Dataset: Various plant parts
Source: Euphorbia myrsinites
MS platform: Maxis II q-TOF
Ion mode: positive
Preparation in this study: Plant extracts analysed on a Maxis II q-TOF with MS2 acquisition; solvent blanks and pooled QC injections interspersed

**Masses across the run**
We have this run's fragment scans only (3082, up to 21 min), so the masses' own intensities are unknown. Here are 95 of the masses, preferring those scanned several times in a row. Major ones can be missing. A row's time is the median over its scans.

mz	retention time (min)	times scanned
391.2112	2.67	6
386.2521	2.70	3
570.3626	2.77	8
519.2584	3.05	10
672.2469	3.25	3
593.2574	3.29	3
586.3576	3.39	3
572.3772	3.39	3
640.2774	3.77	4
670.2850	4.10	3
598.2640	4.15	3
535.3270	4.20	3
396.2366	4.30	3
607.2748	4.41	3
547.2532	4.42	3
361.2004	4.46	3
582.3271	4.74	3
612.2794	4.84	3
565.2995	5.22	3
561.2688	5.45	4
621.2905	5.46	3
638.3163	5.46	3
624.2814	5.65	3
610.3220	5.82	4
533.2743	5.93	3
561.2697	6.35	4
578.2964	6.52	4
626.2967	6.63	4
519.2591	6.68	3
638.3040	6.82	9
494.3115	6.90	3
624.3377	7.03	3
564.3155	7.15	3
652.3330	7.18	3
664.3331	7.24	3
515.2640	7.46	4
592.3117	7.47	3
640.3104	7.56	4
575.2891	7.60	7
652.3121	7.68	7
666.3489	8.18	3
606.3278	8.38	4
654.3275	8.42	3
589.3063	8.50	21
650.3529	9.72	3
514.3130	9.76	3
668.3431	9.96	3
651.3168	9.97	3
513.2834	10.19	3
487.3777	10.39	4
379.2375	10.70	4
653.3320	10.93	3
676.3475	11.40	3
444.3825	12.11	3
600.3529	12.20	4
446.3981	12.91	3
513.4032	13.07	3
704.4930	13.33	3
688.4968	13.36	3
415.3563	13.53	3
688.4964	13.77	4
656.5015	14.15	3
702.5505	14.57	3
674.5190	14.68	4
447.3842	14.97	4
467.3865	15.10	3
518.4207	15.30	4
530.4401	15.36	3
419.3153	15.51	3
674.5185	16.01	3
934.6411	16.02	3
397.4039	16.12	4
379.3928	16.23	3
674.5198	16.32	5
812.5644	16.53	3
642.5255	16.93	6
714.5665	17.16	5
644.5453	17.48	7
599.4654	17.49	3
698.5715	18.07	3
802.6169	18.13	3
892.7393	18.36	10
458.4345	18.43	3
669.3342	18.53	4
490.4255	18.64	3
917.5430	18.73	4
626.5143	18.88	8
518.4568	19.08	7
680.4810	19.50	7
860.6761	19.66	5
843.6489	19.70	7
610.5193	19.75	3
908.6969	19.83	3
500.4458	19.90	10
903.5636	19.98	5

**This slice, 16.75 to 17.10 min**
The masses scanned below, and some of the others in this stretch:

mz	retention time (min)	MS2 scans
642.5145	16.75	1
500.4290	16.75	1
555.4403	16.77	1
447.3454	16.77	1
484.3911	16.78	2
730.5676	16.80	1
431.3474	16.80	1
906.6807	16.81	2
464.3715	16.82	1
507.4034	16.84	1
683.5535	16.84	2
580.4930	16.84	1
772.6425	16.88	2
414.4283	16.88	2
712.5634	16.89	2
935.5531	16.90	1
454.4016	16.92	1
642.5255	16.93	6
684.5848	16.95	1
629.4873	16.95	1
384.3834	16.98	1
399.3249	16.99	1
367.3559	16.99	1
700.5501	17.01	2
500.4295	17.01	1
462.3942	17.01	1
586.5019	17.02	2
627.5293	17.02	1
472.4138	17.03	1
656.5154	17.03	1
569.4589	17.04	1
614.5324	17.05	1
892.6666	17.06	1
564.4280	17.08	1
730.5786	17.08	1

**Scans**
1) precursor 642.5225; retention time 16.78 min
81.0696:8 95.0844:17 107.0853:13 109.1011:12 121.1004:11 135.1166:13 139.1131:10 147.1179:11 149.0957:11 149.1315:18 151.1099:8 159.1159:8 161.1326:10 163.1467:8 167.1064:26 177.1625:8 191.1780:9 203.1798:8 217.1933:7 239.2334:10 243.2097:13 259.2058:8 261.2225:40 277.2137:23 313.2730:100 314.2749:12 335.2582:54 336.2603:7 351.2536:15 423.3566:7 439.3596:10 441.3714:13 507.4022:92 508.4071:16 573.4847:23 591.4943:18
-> Low-mass fragments fit 163.1467 C12H19+, 159.1159 C12H15+, 149.0957 C10H13O+, 135.1166 C10H15+, 109.1011 C8H13+, 107.0853 C8H11+, 95.0844 C7H11+, 81.0696 C6H9+. No formula scored well. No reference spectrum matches.

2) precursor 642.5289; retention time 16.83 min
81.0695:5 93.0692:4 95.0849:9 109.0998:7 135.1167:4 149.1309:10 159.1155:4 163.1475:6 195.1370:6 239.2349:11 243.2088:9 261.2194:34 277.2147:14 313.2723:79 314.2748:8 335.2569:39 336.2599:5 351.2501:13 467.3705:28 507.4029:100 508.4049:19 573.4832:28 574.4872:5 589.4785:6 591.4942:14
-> Tentative composition C37H72NO7+. Confidence 0.56.
Peak formulas, by exact mass: m/z 589.4785 C37H65O5+ loss of 2 H2O + NH3 | m/z 467.3705 C28H51O5+ | m/z 351.2501 C21H35O4+ | m/z 335.2569 C21H35O3+ | m/z 313.2723 C19H37O3+ | m/z 277.2147 C18H29O2+ | m/z 261.2194 C18H29O+ | m/z 243.2088 C18H27+ | m/z 239.2349 C16H31O+ | m/z 195.1370 C12H19O2+ | m/z 163.1475 C12H19+ | m/z 159.1155 C12H15+ | m/z 135.1167 C10H15+ | m/z 109.0998 C8H13+ | m/z 95.0849 C7H11+ | m/z 93.0692 C7H9+ | m/z 81.0695 C6H9+

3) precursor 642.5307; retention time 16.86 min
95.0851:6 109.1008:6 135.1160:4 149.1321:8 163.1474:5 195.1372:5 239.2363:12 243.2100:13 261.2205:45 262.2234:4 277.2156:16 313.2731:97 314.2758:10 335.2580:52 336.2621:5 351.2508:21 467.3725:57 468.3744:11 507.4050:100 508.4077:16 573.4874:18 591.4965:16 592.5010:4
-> Likely formula C37H68O7 ([M+NH4]+, ion C37H72NO7+). This scan alone may not settle the call. Confidence 0.71.
Peak formulas, by exact mass: m/z 467.3725 C28H51O5+ | m/z 351.2508 C21H35O4+ | m/z 335.2580 C21H35O3+ | m/z 313.2731 C19H37O3+ | m/z 277.2156 C18H29O2+ | m/z 261.2205 C18H29O+ | m/z 243.2100 C18H27+ | m/z 239.2363 C16H31O+ | m/z 195.1372 C12H19O2+ | m/z 163.1474 C12H19+ | m/z 135.1160 C10H15+ | m/z 109.1008 C8H13+ | m/z 95.0851 C7H11+

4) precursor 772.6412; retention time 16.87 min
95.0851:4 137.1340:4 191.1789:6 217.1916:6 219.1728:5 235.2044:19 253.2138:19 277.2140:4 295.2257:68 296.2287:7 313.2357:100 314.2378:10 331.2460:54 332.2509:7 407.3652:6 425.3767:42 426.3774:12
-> Likely formula C48H82O6 ([M+NH4]+, ion C48H86NO6+). Confidence 0.84.
Peak formulas, by exact mass: m/z 425.3767 C30H49O+ | m/z 407.3652 C30H47+ | m/z 331.2460 C18H35O5+ | m/z 313.2357 C18H33O4+ | m/z 295.2257 C18H31O3+ | m/z 277.2140 C18H29O2+ | m/z 253.2138 C16H29O2+ | m/z 235.2044 C16H27O+ | m/z 219.1728 C15H23O+ | m/z 191.1789 C14H23+ | m/z 95.0851 C7H11+

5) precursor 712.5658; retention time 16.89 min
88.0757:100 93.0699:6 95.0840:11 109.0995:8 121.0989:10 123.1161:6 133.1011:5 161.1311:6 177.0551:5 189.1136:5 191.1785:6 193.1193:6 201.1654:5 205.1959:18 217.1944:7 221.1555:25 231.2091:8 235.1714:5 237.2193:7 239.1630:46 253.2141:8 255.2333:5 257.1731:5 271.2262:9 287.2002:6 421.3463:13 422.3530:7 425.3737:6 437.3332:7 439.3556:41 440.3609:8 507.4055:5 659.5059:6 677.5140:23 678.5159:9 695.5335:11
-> Low-mass fragments fit 123.1161 C9H15+, 93.0699 C7H9+, 88.0757 C4H10NO+. No formula scored well. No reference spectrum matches.

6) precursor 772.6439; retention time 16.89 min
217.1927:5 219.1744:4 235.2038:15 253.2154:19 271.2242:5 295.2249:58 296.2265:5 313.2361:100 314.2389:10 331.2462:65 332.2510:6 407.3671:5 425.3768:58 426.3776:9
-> Likely formula C48H82O6 ([M+NH4]+, ion C48H86NO6+). Confidence 0.84.
Peak formulas, by exact mass: m/z 425.3768 C30H49O+ | m/z 407.3671 C30H47+ | m/z 331.2462 C18H35O5+ | m/z 313.2361 C18H33O4+ | m/z 295.2249 C18H31O3+ | m/z 271.2242 C16H31O3+ | m/z 253.2154 C16H29O2+ | m/z 235.2038 C16H27O+ | m/z 219.1744 C15H23O+

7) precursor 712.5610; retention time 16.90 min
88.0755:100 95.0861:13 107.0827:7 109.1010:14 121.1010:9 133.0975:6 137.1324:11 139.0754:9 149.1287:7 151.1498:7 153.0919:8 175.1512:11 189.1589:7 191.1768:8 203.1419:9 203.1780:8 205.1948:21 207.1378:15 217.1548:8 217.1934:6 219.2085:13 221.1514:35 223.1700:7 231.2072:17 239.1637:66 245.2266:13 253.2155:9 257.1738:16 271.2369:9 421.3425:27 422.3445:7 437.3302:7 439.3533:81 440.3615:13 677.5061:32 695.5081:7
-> Low-mass fragments fit 139.0754 C8H11O2+, 137.1324 C10H17+, 109.1010 C8H13+, 88.0755 C4H10NO+. No formula scored well. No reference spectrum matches.

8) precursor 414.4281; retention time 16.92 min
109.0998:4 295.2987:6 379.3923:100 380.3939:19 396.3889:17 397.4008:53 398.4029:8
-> Likely formula C26H52O2 ([M+NH4]+, ion C26H56NO2+). This scan alone may not settle the call. Confidence 0.72.
Peak formulas, by exact mass: m/z 397.4008 C26H53O2+ loss of NH3 | m/z 379.3923 C26H51O+ loss of H2O + NH3 | m/z 109.0998 C8H13+

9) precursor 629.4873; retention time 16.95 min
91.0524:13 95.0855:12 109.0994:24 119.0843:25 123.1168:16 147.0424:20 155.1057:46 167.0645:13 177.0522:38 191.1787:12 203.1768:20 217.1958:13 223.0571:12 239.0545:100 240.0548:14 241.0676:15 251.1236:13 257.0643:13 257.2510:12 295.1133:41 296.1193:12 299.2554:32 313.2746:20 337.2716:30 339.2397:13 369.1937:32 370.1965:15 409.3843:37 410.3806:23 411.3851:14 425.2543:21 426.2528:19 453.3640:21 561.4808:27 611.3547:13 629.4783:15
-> Tentative composition C38H65N2O5+. This ion alone may not settle the call.

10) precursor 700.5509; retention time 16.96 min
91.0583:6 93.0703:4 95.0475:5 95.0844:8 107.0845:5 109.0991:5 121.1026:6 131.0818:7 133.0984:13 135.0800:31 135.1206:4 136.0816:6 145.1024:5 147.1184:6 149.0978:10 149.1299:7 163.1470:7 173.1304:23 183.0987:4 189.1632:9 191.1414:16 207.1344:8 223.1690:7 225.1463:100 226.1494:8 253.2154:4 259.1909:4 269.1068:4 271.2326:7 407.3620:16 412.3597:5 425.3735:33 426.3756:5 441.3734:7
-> Low-mass fragments fit 163.1470 C12H19+, 135.0800 C9H11O+, 107.0845 C8H11+, 95.0844 C7H11+. No formula scored well. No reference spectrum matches.

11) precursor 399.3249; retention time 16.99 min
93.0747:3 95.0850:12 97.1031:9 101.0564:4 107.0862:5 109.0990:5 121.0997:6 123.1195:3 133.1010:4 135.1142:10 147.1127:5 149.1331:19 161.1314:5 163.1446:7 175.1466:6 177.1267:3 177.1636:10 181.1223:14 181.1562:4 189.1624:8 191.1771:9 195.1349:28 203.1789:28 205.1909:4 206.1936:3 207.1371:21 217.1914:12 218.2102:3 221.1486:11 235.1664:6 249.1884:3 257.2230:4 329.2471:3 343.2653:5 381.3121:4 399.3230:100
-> The ion is C27H43O2+.

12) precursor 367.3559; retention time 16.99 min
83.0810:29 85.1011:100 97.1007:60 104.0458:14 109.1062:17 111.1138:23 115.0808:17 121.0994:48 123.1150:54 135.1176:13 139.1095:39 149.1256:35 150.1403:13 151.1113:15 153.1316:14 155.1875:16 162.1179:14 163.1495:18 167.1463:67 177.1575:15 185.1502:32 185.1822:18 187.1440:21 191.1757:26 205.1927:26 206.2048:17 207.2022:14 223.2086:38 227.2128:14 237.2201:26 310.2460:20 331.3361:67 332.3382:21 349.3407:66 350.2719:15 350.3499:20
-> Tentatively the lipid FA 24:1 (C24H46O2, [M+H]+). Much of the strong signal is not assigned to this ion.

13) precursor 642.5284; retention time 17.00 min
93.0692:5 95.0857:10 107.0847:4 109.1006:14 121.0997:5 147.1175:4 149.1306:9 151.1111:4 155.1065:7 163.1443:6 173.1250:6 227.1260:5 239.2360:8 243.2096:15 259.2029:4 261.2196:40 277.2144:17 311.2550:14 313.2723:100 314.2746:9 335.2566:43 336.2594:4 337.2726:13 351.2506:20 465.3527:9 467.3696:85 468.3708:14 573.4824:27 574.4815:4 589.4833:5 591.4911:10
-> Likely formula C37H68O7 ([M+NH4]+, ion C37H72NO7+). This scan alone may not settle the call. Confidence 0.76.
Peak formulas, by exact mass: m/z 589.4833 C37H65O5+ loss of 2 H2O + NH3 | m/z 574.4815 C36H64NO4+ | m/z 467.3696 C28H51O5+ | m/z 351.2506 C21H35O4+ | m/z 337.2726 C21H37O3+ | m/z 335.2566 C21H35O3+ | m/z 313.2723 C19H37O3+ | m/z 311.2550 C19H35O3+ | m/z 277.2144 C18H29O2+ | m/z 261.2196 C18H29O+ | m/z 259.2029 C18H27O+ | m/z 243.2096 C18H27+ | m/z 239.2360 C16H31O+ | m/z 227.1260 C12H19O4+ | m/z 155.1065 C9H15O2+ | m/z 151.1111 C10H15O+ | m/z 109.1006 C8H13+ | m/z 107.0847 C8H11+ | m/z 95.0857 C7H11+ | m/z 93.0692 C7H9+

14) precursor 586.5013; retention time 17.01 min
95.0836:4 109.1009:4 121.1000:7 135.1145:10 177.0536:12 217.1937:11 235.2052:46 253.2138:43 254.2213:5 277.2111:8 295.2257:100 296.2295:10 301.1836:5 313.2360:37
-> Tentative composition C34H68NO6+. Confidence 0.53.
Peak formulas, by exact mass: m/z 313.2360 C18H33O4+ | m/z 295.2257 C18H31O3+ | m/z 253.2138 C16H29O2+ | m/z 235.2052 C16H27O+ | m/z 217.1937 C16H25+ | m/z 177.0536 C10H9O3+ | m/z 109.1009 C8H13+

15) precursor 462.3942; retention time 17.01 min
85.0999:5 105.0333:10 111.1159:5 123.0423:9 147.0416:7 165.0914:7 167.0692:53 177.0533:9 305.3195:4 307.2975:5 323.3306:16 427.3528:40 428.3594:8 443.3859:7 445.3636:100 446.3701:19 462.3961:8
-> Tentative composition C29H52NO3+. Confidence 0.88.
Peak formulas, by exact mass: m/z 462.3961 precursor | m/z 445.3636 C29H49O3+ loss of NH3 | m/z 427.3528 C29H47O2+ loss of H2O + NH3 | m/z 323.3306 C22H43O+ | m/z 307.2975 C21H39O+ | m/z 305.3195 C22H41+ | m/z 177.0533 C10H9O3+ | m/z 167.0692 C9H11O3+ | m/z 111.1159 C8H15+ | m/z 105.0333 C7H5O+ | m/z 85.0999 C6H13+

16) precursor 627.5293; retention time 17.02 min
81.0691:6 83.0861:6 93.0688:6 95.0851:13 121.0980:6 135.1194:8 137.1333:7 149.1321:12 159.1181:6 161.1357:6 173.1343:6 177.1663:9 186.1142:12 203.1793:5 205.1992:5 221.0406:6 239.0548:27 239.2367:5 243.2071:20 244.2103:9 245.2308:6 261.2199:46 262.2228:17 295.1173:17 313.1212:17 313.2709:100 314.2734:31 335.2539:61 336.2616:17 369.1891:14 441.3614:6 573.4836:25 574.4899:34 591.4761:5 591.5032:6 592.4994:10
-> Low-mass fragments fit 95.0851 C7H11+, 93.0688 C7H9+, 83.0861 C6H11+, 81.0691 C6H9+. Ranked ion formulas (unconfirmed): C36H71N2O6+ 0.20. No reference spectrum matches.

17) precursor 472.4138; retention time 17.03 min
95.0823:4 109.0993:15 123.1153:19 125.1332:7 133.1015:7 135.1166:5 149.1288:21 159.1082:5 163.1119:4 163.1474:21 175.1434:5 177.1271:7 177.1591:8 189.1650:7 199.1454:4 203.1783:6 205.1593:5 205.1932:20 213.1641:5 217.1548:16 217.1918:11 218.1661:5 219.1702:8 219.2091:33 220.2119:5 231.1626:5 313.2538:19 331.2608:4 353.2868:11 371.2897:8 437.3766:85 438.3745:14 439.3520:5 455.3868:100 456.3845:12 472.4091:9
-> Neutral losses: NH3 to 455.3868, H2O + NH3 to 437.3766. Ranked ion formulas (unconfirmed): C31H54NO2+ 0.95. Assuming C31H54NO2+: assigned ions: 455.3868 C31H51O2+, 437.3766 C31H49O+, 331.2608 C22H35O2+, 219.2091 C16H27+, 205.1932 C15H25+, 203.1783 C15H23+, 177.1271 C12H17O+, 163.1474 C12H19+, 163.1119 C11H15O+, 135.1166 C10H15+, 123.1153 C9H15+. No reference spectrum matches.

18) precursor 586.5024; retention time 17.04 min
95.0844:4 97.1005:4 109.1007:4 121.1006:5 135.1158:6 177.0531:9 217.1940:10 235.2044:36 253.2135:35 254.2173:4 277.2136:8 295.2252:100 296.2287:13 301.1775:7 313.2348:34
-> Tentative composition C34H68NO6+. Confidence 0.53.
Peak formulas, by exact mass: m/z 313.2348 C18H33O4+ | m/z 295.2252 C18H31O3+ | m/z 277.2136 C18H29O2+ | m/z 253.2135 C16H29O2+ | m/z 235.2044 C16H27O+ | m/z 217.1940 C16H25+ | m/z 177.0531 C10H9O3+ | m/z 135.1158 C10H15+ | m/z 109.1007 C8H13+ | m/z 97.1005 C7H13+ | m/z 95.0844 C7H11+

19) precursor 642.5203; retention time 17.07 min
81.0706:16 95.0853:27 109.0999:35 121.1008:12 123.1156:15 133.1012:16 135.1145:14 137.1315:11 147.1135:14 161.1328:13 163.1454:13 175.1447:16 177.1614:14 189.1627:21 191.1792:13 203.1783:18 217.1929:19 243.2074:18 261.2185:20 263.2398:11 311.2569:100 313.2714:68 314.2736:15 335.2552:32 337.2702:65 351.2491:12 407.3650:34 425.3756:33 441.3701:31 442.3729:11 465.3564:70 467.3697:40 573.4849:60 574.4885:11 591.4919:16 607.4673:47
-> Low-mass fragments fit 137.1315 C10H17+, 123.1156 C9H15+, 109.0999 C8H13+, 95.0853 C7H11+. Ranked ion formulas (unconfirmed): C37H73NO5P+ 0.21. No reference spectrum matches.

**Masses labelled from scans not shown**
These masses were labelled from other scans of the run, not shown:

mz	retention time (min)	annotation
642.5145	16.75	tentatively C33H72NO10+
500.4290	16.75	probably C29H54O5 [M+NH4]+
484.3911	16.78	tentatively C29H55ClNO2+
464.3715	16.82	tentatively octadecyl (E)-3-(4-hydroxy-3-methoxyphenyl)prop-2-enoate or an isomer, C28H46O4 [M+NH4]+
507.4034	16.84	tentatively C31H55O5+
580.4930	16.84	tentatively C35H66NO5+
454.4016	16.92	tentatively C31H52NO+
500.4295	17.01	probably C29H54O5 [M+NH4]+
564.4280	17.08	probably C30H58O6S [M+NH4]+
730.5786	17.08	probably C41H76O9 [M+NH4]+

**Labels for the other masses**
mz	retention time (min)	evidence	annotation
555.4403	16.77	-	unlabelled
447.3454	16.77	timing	probably [M+H]+ of the molecule that gives 464.3715 (C28H46O4)
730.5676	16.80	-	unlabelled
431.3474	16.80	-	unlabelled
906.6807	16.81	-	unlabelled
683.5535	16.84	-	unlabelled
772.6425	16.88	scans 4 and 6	probably C48H82O6 [M+NH4]+
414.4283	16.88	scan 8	probably C26H52O2 [M+NH4]+
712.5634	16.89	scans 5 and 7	unlabelled
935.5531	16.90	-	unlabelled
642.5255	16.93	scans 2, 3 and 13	probably C37H68O7 [M+NH4]+
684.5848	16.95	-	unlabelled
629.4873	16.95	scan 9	tentatively C38H65N2O5+
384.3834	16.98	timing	probably [M+NH4]+ of the molecule that gives 367.3559 (tentatively FA 24:1)
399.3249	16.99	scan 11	probably C27H43O2+
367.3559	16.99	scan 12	tentatively FA 24:1, C24H46O2 [M+H]+ (the spectrum may be mixed)
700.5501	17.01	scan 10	unlabelled
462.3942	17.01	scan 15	tentatively C29H52NO3+
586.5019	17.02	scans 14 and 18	tentatively C34H68NO6+
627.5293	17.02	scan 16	unlabelled
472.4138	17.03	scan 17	unlabelled
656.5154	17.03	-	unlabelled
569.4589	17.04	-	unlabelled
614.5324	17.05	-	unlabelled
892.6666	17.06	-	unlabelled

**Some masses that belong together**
- At 16.82 min, 2 masses probably come from one molecule, tentatively octadecyl (E)-3-(4-hydroxy-3-methoxyphenyl)prop-2-enoate or an isomer (C28H46O4): 464.3715 [M+NH4]+ and 447.3454 [M+H]+.
- At 16.99 min, 2 masses probably come from one molecule, tentatively FA 24:1 (C24H46O2): 367.3559 [M+H]+ and 384.3834 [M+NH4]+.